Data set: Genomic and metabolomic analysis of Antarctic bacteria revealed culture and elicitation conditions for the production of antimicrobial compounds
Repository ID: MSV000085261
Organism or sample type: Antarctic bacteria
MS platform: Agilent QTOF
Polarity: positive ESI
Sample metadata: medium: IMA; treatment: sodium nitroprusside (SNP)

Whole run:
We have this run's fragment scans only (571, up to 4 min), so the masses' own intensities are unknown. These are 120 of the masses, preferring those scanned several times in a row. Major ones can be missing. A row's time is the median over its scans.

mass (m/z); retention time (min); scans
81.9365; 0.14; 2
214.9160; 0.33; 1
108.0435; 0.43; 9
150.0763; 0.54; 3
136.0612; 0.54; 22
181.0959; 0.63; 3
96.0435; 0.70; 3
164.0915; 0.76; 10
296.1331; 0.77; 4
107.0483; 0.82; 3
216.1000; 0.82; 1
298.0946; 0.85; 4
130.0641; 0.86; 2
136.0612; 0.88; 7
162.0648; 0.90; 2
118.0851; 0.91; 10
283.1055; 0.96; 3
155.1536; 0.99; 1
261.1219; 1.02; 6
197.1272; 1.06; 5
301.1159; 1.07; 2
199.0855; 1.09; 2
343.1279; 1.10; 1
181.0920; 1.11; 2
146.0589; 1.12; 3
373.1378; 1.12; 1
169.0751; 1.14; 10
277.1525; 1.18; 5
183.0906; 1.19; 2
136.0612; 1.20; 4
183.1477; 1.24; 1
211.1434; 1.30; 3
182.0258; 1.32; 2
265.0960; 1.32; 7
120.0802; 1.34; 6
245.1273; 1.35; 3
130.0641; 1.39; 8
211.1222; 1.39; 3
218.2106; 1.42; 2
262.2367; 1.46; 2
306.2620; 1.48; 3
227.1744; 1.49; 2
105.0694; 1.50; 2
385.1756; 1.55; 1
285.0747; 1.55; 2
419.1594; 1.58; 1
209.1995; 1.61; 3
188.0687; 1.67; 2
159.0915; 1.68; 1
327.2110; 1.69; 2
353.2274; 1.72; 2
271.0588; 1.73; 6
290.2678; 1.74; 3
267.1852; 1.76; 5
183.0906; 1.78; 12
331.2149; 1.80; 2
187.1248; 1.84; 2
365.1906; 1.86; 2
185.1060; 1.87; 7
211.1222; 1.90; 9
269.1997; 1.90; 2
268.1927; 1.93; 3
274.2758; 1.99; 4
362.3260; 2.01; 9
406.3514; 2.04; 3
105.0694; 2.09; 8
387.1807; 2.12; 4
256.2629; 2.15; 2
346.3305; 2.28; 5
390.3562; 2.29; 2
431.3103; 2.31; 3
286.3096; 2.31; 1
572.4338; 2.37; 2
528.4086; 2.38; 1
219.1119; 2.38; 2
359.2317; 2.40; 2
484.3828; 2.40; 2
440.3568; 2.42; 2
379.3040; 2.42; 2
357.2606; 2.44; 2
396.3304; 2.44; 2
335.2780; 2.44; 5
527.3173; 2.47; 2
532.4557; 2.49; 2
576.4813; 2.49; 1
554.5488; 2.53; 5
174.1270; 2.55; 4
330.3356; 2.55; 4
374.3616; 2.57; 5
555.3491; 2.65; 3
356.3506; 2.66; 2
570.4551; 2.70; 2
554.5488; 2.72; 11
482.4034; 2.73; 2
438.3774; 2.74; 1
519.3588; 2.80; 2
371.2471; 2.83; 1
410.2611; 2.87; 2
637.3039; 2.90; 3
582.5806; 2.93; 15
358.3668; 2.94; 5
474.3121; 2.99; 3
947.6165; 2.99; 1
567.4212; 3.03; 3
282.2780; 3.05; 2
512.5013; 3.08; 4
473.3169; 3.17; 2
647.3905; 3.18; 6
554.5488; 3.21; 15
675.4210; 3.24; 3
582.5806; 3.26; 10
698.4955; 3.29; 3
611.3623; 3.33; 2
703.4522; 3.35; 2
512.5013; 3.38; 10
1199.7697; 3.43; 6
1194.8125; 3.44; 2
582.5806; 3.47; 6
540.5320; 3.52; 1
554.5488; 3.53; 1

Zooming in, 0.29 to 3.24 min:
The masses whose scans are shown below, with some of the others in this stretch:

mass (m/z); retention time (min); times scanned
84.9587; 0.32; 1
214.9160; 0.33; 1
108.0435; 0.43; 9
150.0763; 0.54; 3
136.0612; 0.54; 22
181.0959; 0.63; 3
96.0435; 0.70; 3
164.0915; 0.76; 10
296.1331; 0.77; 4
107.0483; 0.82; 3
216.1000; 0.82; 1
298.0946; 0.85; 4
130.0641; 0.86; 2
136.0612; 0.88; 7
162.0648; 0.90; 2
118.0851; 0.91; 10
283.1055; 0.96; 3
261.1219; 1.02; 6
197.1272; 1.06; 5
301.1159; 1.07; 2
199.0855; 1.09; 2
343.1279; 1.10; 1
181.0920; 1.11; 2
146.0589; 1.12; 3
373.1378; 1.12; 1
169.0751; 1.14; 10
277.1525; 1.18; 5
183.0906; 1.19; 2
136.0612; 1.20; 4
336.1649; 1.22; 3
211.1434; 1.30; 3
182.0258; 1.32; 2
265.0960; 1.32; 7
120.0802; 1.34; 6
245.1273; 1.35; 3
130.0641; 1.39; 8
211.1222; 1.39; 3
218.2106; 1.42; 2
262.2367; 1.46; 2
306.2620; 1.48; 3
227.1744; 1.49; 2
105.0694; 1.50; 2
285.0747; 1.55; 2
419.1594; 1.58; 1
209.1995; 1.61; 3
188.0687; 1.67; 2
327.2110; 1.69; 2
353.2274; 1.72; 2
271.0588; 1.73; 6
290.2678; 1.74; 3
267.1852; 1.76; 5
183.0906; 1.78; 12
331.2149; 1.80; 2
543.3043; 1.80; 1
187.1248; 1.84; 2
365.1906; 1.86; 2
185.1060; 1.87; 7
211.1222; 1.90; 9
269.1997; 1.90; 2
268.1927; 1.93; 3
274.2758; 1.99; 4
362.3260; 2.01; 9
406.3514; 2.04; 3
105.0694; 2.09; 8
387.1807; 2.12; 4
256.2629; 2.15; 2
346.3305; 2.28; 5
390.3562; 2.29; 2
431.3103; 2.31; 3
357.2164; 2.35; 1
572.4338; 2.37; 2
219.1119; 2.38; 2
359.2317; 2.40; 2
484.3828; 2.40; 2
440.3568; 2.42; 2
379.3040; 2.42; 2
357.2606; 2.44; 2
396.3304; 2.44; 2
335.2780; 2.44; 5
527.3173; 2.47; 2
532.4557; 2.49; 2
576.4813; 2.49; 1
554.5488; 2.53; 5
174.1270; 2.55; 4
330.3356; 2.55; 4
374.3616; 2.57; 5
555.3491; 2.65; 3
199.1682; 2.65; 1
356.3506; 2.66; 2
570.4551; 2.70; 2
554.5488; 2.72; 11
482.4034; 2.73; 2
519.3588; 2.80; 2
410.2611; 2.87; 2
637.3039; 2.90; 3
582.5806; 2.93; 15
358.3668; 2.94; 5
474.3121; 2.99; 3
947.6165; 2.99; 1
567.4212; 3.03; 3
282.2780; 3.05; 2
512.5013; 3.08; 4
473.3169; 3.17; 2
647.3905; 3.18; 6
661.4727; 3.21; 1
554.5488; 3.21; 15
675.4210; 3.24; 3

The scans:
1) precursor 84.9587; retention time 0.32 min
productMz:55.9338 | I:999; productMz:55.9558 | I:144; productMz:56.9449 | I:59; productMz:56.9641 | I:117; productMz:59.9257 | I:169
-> Reads as inorganic or metal-containing ion. (p = 0.80)

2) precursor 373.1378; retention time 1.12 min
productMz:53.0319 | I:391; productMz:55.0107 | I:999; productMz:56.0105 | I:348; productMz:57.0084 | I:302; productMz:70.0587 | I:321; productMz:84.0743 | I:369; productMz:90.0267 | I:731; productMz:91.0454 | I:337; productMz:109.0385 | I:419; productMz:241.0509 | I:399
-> Best ion formula, uncertain: C17H22N2NaO6+. Another ion of the same compound would help confirm this. Much of the strong signal is not assigned to this ion.

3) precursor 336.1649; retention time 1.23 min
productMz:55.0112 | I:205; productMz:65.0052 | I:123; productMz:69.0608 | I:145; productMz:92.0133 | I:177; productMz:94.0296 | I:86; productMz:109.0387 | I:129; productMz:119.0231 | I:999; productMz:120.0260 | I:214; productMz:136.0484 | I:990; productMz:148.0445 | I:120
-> Best ion formula, uncertain: C15H22N5O4+. A better scan would help confirm this. (p = 0.85).
Peak assignments: 109.0387 C5H5N2O+ | 94.0296 C5H4NO+

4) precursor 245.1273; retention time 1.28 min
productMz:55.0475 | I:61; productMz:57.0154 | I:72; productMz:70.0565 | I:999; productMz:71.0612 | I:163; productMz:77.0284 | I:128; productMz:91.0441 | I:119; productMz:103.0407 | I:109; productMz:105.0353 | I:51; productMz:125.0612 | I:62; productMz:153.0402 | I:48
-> Best ion formula, uncertain: C14H17N2O2+. A better scan would help confirm this. Much of the strong signal is not assigned to this ion.

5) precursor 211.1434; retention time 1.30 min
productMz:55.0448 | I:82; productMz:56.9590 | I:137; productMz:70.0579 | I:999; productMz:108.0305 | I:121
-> Composition C11H19N2O2+; not identified further. A better scan would help confirm this. Much of the strong signal is not assigned to this ion.

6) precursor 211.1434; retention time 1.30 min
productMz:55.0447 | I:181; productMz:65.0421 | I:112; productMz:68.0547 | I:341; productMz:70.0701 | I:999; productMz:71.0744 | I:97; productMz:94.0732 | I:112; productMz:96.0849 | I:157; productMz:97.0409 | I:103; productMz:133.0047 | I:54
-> Composition C11H19N2O2+; not identified further. A better scan would help confirm this. Much of the strong signal is not assigned to this ion.

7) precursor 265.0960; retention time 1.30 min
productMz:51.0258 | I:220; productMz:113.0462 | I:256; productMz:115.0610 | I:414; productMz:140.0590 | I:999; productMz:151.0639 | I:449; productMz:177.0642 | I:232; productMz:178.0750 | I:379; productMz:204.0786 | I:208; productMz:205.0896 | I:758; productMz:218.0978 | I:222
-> Best ion formula, uncertain: C16H13N2O2+. A better scan would help confirm this.

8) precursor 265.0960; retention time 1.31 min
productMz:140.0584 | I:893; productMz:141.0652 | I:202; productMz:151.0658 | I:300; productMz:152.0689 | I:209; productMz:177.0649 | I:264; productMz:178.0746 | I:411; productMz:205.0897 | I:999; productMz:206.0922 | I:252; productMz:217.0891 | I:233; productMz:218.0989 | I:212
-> Composition C16H13N2O2+; not identified further. A better scan would help confirm this.

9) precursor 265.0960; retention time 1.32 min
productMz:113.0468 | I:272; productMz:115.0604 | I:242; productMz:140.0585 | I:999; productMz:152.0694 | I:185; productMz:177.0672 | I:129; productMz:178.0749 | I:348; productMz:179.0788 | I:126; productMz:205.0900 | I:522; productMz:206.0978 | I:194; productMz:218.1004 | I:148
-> C16H13N2O2+; most likely C16H12N2O2 as [M+H]+. No structure assigned. A better scan would help confirm this. (p = 0.80).
Chance of each structure for C16H12N2O2 [M+H]+: 17% Perlolyrine, OCc1ccc(-c2nccc3c2[nH]c2ccccc23)o1 | 83% something else
Peak assignments: 206.0978 C15H12N+

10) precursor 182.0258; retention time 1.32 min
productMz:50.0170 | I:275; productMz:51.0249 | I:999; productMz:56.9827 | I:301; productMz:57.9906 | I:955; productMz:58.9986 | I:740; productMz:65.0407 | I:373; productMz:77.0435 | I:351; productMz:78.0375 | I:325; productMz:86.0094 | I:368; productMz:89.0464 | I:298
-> Best ion formula, uncertain: C8H8NO2S+. A better scan would help confirm this. Much of the strong signal is not assigned to this ion.

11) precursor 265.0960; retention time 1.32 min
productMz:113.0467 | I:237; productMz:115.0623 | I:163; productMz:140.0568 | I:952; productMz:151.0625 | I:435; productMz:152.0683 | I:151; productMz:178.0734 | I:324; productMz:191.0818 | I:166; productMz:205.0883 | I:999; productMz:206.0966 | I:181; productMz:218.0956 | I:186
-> C16H13N2O2+; most likely C16H12N2O2 as [M+H]+. No structure assigned. A better scan would help confirm this. (p = 0.80).
Chance of each structure for C16H12N2O2 [M+H]+: 17% Perlolyrine, OCc1ccc(-c2nccc3c2[nH]c2ccccc23)o1 | 83% something else
Peak assignments: 206.0966 C15H12N+

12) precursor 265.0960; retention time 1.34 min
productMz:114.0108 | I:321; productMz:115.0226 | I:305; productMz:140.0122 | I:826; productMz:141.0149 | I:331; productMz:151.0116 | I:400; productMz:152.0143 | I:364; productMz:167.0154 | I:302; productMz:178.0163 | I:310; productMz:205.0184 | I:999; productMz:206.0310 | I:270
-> Best ion formula, uncertain: C16H13N2O2+. A better scan would help confirm this. Much of the strong signal is not assigned to this ion.

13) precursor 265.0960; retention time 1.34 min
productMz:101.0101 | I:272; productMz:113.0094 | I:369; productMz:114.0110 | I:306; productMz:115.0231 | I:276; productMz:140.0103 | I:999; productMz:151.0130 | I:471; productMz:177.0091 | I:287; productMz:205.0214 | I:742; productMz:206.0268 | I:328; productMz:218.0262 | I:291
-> Best ion formula, uncertain: C16H13N2O2+. A better scan would help confirm this. Much of the strong signal is not assigned to this ion.

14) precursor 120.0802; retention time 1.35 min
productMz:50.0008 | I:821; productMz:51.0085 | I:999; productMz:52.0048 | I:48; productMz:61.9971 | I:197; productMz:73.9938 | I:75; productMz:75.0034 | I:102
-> Best ion formula, uncertain: C8H10N+. A better scan would help confirm this. Much of the strong signal is not assigned to this ion.

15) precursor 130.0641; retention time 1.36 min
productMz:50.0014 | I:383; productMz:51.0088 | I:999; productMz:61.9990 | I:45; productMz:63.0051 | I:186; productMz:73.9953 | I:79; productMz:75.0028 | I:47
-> [M+H]+ of C9H7N, probably Quinoline, c1ccc2ncccc2c1. (p = 0.74).
Chance of each structure for C9H7N [M+H]+: 74% Quinoline, c1ccc2ncccc2c1 | 6% Isoquinoline, c1ccc2cnccc2c1 | 20% something else
Peak assignments: 50.0014 C3N+

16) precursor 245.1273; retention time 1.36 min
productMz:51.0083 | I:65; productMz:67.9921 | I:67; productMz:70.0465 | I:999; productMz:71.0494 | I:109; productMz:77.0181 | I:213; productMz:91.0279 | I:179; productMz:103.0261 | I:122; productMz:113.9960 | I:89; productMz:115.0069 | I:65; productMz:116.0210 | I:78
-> Best ion formula, uncertain: C14H17N2O2+. A better scan would help confirm this. Much of the strong signal is not assigned to this ion.

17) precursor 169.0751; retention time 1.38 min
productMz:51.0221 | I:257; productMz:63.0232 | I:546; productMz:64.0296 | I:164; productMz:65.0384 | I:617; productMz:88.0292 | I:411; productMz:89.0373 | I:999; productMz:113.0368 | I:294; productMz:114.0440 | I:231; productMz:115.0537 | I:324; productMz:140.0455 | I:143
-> [M+H]+ of C11H8N2; best candidate, uncertain: Norharman, c1ccc2c(c1)[nH]c1cnccc12. (p = 0.52).
Chance of each structure for C11H8N2 [M+H]+: 52% Norharman, c1ccc2c(c1)[nH]c1cnccc12 | 4% C1=Cc2c[nH]c3cccc(c23)C=N1 | 44% something else
Peak assignments: 115.0537 C9H7+ | 113.0368 C9H5+ | 89.0373 C7H5+ | 65.0384 C5H5+ | 63.0232 C5H3+ | 51.0221 C4H3+

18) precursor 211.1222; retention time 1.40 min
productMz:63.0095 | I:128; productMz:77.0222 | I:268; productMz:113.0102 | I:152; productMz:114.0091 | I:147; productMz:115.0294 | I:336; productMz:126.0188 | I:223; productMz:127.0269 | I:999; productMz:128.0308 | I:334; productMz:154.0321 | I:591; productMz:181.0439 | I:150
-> Composition C14H15N2+; not identified further. A better scan would help confirm this. Much of the strong signal is not assigned to this ion.

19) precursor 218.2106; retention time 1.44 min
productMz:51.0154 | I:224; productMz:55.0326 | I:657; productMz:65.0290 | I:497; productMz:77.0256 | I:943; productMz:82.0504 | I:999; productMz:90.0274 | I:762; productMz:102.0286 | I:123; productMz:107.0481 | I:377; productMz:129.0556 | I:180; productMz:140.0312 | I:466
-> Best ion formula, uncertain: C12H28NO2+. A better scan would help confirm this. Much of the strong signal is not assigned to this ion.

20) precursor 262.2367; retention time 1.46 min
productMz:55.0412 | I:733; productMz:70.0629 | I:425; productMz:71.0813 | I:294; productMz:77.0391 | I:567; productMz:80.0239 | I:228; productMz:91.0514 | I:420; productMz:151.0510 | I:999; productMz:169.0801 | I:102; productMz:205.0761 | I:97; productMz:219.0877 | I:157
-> Best ion formula, uncertain: C14H32NO3+. A better scan would help confirm this. Much of the strong signal is not assigned to this ion.

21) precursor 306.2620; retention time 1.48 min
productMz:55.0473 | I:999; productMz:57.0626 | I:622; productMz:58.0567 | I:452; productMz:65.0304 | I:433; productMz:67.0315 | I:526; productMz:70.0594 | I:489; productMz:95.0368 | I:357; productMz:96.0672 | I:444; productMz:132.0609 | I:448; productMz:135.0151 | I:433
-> Best ion formula, uncertain: C16H36NO4+. A better scan would help confirm this. Much of the strong signal is not assigned to this ion.

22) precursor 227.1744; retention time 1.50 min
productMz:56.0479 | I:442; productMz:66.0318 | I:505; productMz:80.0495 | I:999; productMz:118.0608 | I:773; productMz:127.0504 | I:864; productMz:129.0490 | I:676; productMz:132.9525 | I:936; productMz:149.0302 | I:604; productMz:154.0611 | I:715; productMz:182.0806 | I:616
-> Best ion formula, uncertain: C12H23N2O2+. A better scan would help confirm this. Much of the strong signal is not assigned to this ion.

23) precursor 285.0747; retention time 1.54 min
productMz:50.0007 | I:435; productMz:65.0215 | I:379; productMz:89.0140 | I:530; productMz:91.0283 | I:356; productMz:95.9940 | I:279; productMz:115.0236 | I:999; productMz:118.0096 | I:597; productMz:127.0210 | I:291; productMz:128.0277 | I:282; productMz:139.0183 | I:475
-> Composition C16H13O5+; not identified further. A better scan would help confirm this. Much of the strong signal is not assigned to this ion.

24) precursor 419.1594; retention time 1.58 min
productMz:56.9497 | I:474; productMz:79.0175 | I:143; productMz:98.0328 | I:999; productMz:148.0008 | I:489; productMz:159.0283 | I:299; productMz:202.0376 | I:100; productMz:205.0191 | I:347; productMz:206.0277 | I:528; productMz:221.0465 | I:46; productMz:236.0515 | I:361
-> Tentative formulas, best first: C22H22F3N2O3+ 0.90. Top candidate: [M+H]+ of C22H21F3N2O3.

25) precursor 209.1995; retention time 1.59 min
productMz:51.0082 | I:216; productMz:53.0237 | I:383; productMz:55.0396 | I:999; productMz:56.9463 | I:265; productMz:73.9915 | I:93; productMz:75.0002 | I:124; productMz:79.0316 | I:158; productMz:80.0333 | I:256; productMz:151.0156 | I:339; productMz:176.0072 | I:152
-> Composition C13H25N2+; not identified further. A better scan would help confirm this. Much of the strong signal is not assigned to this ion.

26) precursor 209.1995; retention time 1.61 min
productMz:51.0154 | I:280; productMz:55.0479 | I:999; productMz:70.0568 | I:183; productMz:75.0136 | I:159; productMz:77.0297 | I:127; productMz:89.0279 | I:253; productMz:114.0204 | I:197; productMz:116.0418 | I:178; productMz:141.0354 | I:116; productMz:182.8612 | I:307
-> Composition C13H25N2+; not identified further. A better scan would help confirm this. Much of the strong signal is not assigned to this ion.

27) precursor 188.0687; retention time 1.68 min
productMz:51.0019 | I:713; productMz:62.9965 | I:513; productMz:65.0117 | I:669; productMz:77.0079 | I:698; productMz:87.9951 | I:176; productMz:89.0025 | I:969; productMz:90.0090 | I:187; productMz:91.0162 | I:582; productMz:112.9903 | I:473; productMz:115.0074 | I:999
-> Composition C11H10NO2+; not identified further. A better scan would help confirm this. Much of the strong signal is not assigned to this ion.

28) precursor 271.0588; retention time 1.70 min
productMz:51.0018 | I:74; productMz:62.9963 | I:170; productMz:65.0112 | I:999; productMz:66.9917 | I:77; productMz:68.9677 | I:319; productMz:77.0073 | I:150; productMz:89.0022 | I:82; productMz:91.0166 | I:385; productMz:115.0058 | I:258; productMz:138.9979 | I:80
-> Composition C15H11O5+; not identified further. A better scan would help confirm this. Much of the strong signal is not assigned to this ion.

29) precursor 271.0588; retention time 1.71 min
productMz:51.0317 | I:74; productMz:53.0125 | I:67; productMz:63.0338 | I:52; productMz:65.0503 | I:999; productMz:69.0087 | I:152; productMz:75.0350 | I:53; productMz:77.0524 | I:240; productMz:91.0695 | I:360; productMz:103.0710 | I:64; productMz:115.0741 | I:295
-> Composition C15H11O5+; not identified further. A better scan would help confirm this. Much of the strong signal is not assigned to this ion.

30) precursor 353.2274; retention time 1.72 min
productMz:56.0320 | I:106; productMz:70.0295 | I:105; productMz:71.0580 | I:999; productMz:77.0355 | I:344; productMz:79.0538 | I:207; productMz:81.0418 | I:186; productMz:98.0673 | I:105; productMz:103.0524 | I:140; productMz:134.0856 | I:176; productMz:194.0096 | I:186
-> Best ion formula, uncertain: C20H33O5+. A better scan would help confirm this. Much of the strong signal is not assigned to this ion.

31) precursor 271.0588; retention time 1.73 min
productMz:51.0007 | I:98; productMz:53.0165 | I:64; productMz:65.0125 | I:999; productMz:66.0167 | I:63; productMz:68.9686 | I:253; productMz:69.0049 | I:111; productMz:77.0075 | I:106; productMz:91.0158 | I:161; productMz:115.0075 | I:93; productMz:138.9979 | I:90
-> Composition C15H11O5+; not identified further. A better scan would help confirm this. Much of the strong signal is not assigned to this ion.

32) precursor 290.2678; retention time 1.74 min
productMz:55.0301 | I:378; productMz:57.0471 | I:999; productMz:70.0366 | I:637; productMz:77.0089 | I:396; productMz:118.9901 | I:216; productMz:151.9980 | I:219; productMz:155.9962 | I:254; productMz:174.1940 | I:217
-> Composition C16H36NO3+; not identified further. A better scan would help confirm this. Much of the strong signal is not assigned to this ion.

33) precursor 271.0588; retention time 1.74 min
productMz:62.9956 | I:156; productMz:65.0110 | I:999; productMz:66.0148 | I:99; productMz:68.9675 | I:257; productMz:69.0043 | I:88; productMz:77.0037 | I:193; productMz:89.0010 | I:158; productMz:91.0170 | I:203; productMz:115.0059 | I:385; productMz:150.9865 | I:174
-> Composition C15H11O5+; not identified further. A better scan would help confirm this. Much of the strong signal is not assigned to this ion.

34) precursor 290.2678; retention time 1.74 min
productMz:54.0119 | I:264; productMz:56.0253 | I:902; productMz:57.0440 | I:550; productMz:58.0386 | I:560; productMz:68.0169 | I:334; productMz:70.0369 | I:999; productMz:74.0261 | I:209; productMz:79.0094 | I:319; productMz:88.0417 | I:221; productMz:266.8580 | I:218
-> Composition C16H36NO3+; not identified further. A better scan would help confirm this. Much of the strong signal is not assigned to this ion.

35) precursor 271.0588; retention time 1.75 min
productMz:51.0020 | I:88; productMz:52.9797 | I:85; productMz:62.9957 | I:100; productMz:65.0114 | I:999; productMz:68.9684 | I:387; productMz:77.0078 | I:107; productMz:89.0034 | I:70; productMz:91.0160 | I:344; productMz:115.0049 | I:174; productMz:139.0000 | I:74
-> Composition C15H11O5+; not identified further. A better scan would help confirm this. Much of the strong signal is not assigned to this ion.

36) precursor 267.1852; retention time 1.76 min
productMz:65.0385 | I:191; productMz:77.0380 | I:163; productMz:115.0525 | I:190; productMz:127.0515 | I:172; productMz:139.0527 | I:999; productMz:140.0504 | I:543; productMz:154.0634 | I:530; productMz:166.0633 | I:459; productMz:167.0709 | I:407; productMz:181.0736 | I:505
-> Reads as calcium adduct ion (CaC14H29NO+). (p = 0.55)

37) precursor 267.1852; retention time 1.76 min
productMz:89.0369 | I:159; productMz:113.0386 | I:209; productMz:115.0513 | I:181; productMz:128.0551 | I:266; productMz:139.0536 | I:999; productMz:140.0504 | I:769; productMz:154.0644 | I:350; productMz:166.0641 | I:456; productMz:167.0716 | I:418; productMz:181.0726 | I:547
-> Reads as calcium adduct ion (CaC14H29NO+). (p = 0.55)

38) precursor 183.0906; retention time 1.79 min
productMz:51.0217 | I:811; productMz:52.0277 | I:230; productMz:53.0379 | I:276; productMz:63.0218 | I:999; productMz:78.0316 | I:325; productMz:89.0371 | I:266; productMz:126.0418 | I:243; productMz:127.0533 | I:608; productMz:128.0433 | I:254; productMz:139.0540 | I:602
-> C12H11N2+; most likely C12H10N2 as [M+H]+. No structure assigned. A better scan would help confirm this. (p = 0.92).
Chance of each structure for C12H10N2 [M+H]+: 20% 5,10-dihydrophenazine, c1ccc2c(c1)Nc1ccccc1N2 | 80% something else
Peak assignments: 139.0540 C11H7+ | 127.0533 C10H7+ | 89.0371 C7H5+ | 63.0218 C5H3+ | 53.0379 C4H5+ | 51.0217 C4H3+

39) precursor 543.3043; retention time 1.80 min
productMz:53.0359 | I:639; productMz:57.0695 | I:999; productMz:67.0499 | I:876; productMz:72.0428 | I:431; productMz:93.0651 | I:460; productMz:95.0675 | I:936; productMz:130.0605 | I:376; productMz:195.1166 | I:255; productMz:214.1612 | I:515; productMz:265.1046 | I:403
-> Small ions: 72.0428 C3H6NO+, 57.0695 C4H9+.

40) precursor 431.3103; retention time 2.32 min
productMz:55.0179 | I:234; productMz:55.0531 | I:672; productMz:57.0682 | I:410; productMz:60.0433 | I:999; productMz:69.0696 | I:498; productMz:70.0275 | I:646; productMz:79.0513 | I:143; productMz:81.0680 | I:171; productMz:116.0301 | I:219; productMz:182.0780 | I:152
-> Best ion formula, uncertain: C22H43N2O6+. (p = 0.83).
Peak assignments: 81.0680 C6H9+ | 70.0275 C3H4NO+ | 69.0696 C5H9+ | 60.0433 C2H6NO+ | 57.0682 C4H9+ | 55.0531 C4H7+ | 55.0179 C3H3O+

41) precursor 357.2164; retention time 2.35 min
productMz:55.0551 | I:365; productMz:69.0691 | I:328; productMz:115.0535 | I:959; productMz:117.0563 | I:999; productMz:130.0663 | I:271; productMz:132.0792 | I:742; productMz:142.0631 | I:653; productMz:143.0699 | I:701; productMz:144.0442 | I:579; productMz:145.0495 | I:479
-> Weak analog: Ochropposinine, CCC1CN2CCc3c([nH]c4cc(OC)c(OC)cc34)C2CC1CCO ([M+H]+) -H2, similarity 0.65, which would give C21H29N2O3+. Small ions: 69.0691 C5H9+, 55.0551 C4H7+.

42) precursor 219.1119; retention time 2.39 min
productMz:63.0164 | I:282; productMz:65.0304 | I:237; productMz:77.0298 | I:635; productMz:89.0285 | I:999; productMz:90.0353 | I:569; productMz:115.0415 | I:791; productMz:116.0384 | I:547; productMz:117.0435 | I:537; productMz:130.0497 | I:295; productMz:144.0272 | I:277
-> Best ion formula, uncertain: C12H15N2O2+. Much of the strong signal is not assigned to this ion.

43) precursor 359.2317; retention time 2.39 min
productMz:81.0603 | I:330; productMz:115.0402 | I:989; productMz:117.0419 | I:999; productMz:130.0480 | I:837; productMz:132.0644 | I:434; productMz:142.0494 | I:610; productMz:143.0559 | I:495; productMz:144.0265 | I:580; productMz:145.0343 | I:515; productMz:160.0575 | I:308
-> C21H31N2O3+; most likely C21H30N2O3 as [M+H]+. No structure assigned. (p = 0.92). Likely class: Carboxylic acids and derivatives. A better scan would help confirm this.
Chance of each structure for C21H30N2O3 [M+H]+: 16% CCCCCCCCC(=O)NC(Cc1c[nH]c2ccccc12)C(=O)OC (in silico) | 84% something else
Peak assignments: 142.0494 C6H8NO3+ | 132.0644 C5H10NO3+ | 130.0480 C5H8NO3+ | 115.0402 C5H7O3+

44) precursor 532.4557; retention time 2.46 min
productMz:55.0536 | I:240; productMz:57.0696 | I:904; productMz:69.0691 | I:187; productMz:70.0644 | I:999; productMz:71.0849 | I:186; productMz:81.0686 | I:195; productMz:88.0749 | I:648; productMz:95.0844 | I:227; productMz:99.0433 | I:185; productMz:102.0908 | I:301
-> Tentative formulas, best first: C30H62NO6+ 0.78. If C30H62NO6+: peaks explained: 99.0433 C5H7O2+, 95.0844 C7H11+, 81.0686 C6H9+, 71.0849 C5H11+, 69.0691 C5H9+, 57.0696 C4H9+, 55.0536 C4H7+.

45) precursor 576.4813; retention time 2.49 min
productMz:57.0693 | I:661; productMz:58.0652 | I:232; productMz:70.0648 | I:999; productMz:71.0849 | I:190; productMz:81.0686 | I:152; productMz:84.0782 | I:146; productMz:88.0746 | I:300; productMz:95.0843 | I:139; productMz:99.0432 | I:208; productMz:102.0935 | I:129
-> Tentative formulas, best first: C32H66NO7+ 0.67. If C32H66NO7+: assigned ions: 99.0432 C5H7O2+, 95.0843 C7H11+, 81.0686 C6H9+, 71.0849 C5H11+, 57.0693 C4H9+.

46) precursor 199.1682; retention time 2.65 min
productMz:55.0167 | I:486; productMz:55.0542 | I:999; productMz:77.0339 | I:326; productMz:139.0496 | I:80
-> C12H23O2+; most likely C12H22O2 as [M+H]+. No structure assigned. (p = 0.78).
Peak assignments: 55.0542 C4H7+ | 55.0167 C3H3O+

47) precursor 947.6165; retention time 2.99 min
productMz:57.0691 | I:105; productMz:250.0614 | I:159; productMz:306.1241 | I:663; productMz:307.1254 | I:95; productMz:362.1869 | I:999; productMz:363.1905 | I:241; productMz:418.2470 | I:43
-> Best ion formula, uncertain: C56H89N2O6P2+. Another ion of the same compound would help confirm this. (p = 0.74).
Peak assignments: 57.0691 C4H9+

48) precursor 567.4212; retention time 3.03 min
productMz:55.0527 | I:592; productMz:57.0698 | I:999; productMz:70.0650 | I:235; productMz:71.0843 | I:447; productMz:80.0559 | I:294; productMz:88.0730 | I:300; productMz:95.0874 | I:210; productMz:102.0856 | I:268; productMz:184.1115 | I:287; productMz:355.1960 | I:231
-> Small ions: 71.0843 C5H11+, 70.0650 C4H8N+, 57.0698 C4H9+, 55.0527 C4H7+. Possible markers: 70.0650 (proline immonium).

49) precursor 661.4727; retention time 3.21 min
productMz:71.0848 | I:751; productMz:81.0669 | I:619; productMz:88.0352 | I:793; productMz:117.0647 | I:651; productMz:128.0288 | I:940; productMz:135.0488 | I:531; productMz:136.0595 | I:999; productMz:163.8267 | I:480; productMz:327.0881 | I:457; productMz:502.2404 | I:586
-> Small ions: 71.0848 C5H11+.

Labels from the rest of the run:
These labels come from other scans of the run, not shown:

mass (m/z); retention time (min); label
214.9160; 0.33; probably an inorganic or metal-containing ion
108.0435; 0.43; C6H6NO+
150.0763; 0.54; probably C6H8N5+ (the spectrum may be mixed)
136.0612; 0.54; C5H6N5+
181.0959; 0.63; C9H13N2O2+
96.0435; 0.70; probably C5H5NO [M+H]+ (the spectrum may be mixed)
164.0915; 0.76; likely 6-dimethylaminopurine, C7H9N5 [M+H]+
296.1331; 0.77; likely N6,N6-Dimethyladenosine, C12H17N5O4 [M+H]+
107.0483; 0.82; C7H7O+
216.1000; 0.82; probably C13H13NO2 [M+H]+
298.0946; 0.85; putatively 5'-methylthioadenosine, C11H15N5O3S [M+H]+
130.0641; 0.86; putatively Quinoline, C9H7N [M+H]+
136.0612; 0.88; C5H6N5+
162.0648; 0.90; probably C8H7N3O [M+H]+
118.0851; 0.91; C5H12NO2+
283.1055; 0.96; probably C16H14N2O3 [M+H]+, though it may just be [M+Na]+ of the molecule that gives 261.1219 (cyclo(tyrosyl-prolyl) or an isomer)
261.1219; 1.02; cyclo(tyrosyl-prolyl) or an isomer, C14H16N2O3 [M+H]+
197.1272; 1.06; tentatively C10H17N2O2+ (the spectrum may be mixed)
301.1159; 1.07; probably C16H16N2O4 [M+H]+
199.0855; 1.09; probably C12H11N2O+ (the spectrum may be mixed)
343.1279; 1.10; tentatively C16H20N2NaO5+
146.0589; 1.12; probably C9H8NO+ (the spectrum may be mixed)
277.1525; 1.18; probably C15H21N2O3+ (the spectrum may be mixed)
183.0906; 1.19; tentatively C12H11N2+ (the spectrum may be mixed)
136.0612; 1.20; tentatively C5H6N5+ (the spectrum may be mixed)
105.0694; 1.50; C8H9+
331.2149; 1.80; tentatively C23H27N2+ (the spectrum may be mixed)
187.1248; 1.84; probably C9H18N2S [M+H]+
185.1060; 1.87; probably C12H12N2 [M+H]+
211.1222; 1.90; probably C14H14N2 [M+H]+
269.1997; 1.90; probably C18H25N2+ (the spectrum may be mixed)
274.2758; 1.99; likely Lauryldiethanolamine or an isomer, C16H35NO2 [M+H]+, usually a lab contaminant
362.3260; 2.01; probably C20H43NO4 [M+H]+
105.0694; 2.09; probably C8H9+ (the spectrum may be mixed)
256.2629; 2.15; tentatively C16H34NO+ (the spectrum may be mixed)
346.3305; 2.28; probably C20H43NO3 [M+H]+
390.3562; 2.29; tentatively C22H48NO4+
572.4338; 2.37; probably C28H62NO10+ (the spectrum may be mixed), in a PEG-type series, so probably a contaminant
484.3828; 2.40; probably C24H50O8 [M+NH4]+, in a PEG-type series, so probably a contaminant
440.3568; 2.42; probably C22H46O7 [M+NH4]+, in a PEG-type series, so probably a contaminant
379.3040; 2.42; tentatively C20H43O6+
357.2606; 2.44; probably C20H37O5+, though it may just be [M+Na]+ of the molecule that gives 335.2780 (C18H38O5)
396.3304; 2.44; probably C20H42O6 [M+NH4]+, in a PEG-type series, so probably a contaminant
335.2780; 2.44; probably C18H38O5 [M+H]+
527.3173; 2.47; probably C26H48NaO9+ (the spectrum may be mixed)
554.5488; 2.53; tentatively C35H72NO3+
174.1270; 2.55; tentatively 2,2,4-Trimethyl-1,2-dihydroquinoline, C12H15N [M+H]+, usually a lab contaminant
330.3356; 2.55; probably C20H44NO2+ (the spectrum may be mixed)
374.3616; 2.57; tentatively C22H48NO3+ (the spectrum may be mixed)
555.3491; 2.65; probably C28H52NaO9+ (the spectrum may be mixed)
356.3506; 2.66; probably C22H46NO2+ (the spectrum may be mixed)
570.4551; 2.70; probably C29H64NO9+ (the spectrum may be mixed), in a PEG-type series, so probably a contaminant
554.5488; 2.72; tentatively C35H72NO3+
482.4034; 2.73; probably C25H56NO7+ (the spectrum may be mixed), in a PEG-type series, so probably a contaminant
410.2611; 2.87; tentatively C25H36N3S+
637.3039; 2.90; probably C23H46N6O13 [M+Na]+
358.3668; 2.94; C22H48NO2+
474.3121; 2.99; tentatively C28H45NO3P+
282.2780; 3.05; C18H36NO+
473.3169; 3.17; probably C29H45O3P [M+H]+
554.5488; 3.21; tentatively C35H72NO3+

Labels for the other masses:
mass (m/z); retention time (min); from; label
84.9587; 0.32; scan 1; probably an inorganic or metal-containing ion
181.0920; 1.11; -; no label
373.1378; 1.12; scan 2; tentatively C17H22N2NaO6+ (the spectrum may be mixed)
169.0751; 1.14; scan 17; tentatively Norharman, C11H8N2 [M+H]+
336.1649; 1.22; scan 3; tentatively C15H22N5O4+
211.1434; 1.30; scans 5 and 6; probably C11H19N2O2+ (the spectrum may be mixed)
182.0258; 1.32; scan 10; tentatively C8H8NO2S+ (the spectrum may be mixed)
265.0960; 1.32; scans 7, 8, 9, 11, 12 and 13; probably C16H12N2O2 [M+H]+
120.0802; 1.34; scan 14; tentatively C8H10N+ (the spectrum may be mixed)
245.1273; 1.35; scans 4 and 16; tentatively C14H17N2O2+ (the spectrum may be mixed)
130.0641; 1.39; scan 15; likely Quinoline, C9H7N [M+H]+
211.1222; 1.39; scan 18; probably C14H15N2+ (the spectrum may be mixed)
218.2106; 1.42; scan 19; tentatively C12H28NO2+ (the spectrum may be mixed)
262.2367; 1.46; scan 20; tentatively C14H32NO3+ (the spectrum may be mixed)
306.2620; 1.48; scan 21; tentatively C16H36NO4+ (the spectrum may be mixed)
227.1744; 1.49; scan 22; tentatively C12H23N2O2+ (the spectrum may be mixed)
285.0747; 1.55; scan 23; probably C16H13O5+ (the spectrum may be mixed)
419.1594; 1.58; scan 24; no label
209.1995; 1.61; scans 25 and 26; probably C13H25N2+ (the spectrum may be mixed)
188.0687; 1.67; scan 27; probably C11H10NO2+ (the spectrum may be mixed)
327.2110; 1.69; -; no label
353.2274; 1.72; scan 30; tentatively C20H33O5+ (the spectrum may be mixed)
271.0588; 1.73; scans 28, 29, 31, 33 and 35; probably C15H11O5+ (the spectrum may be mixed)
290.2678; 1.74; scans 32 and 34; probably C16H36NO3+ (the spectrum may be mixed)
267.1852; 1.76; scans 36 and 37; probably a calcium adduct ion
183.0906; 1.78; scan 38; probably C12H10N2 [M+H]+
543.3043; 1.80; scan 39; no label
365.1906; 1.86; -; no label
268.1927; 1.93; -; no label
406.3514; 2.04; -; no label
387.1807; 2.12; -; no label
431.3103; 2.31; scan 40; tentatively C22H43N2O6+
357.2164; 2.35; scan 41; no label
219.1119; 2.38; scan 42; tentatively C12H15N2O2+ (the spectrum may be mixed)
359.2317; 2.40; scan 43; probably C21H30N2O3 [M+H]+
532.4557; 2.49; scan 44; no label
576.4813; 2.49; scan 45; no label
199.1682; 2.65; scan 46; probably C12H22O2 [M+H]+
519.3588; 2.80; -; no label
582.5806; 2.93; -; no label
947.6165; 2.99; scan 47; tentatively C56H89N2O6P2+
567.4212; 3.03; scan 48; no label
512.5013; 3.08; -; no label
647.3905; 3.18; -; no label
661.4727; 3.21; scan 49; no label
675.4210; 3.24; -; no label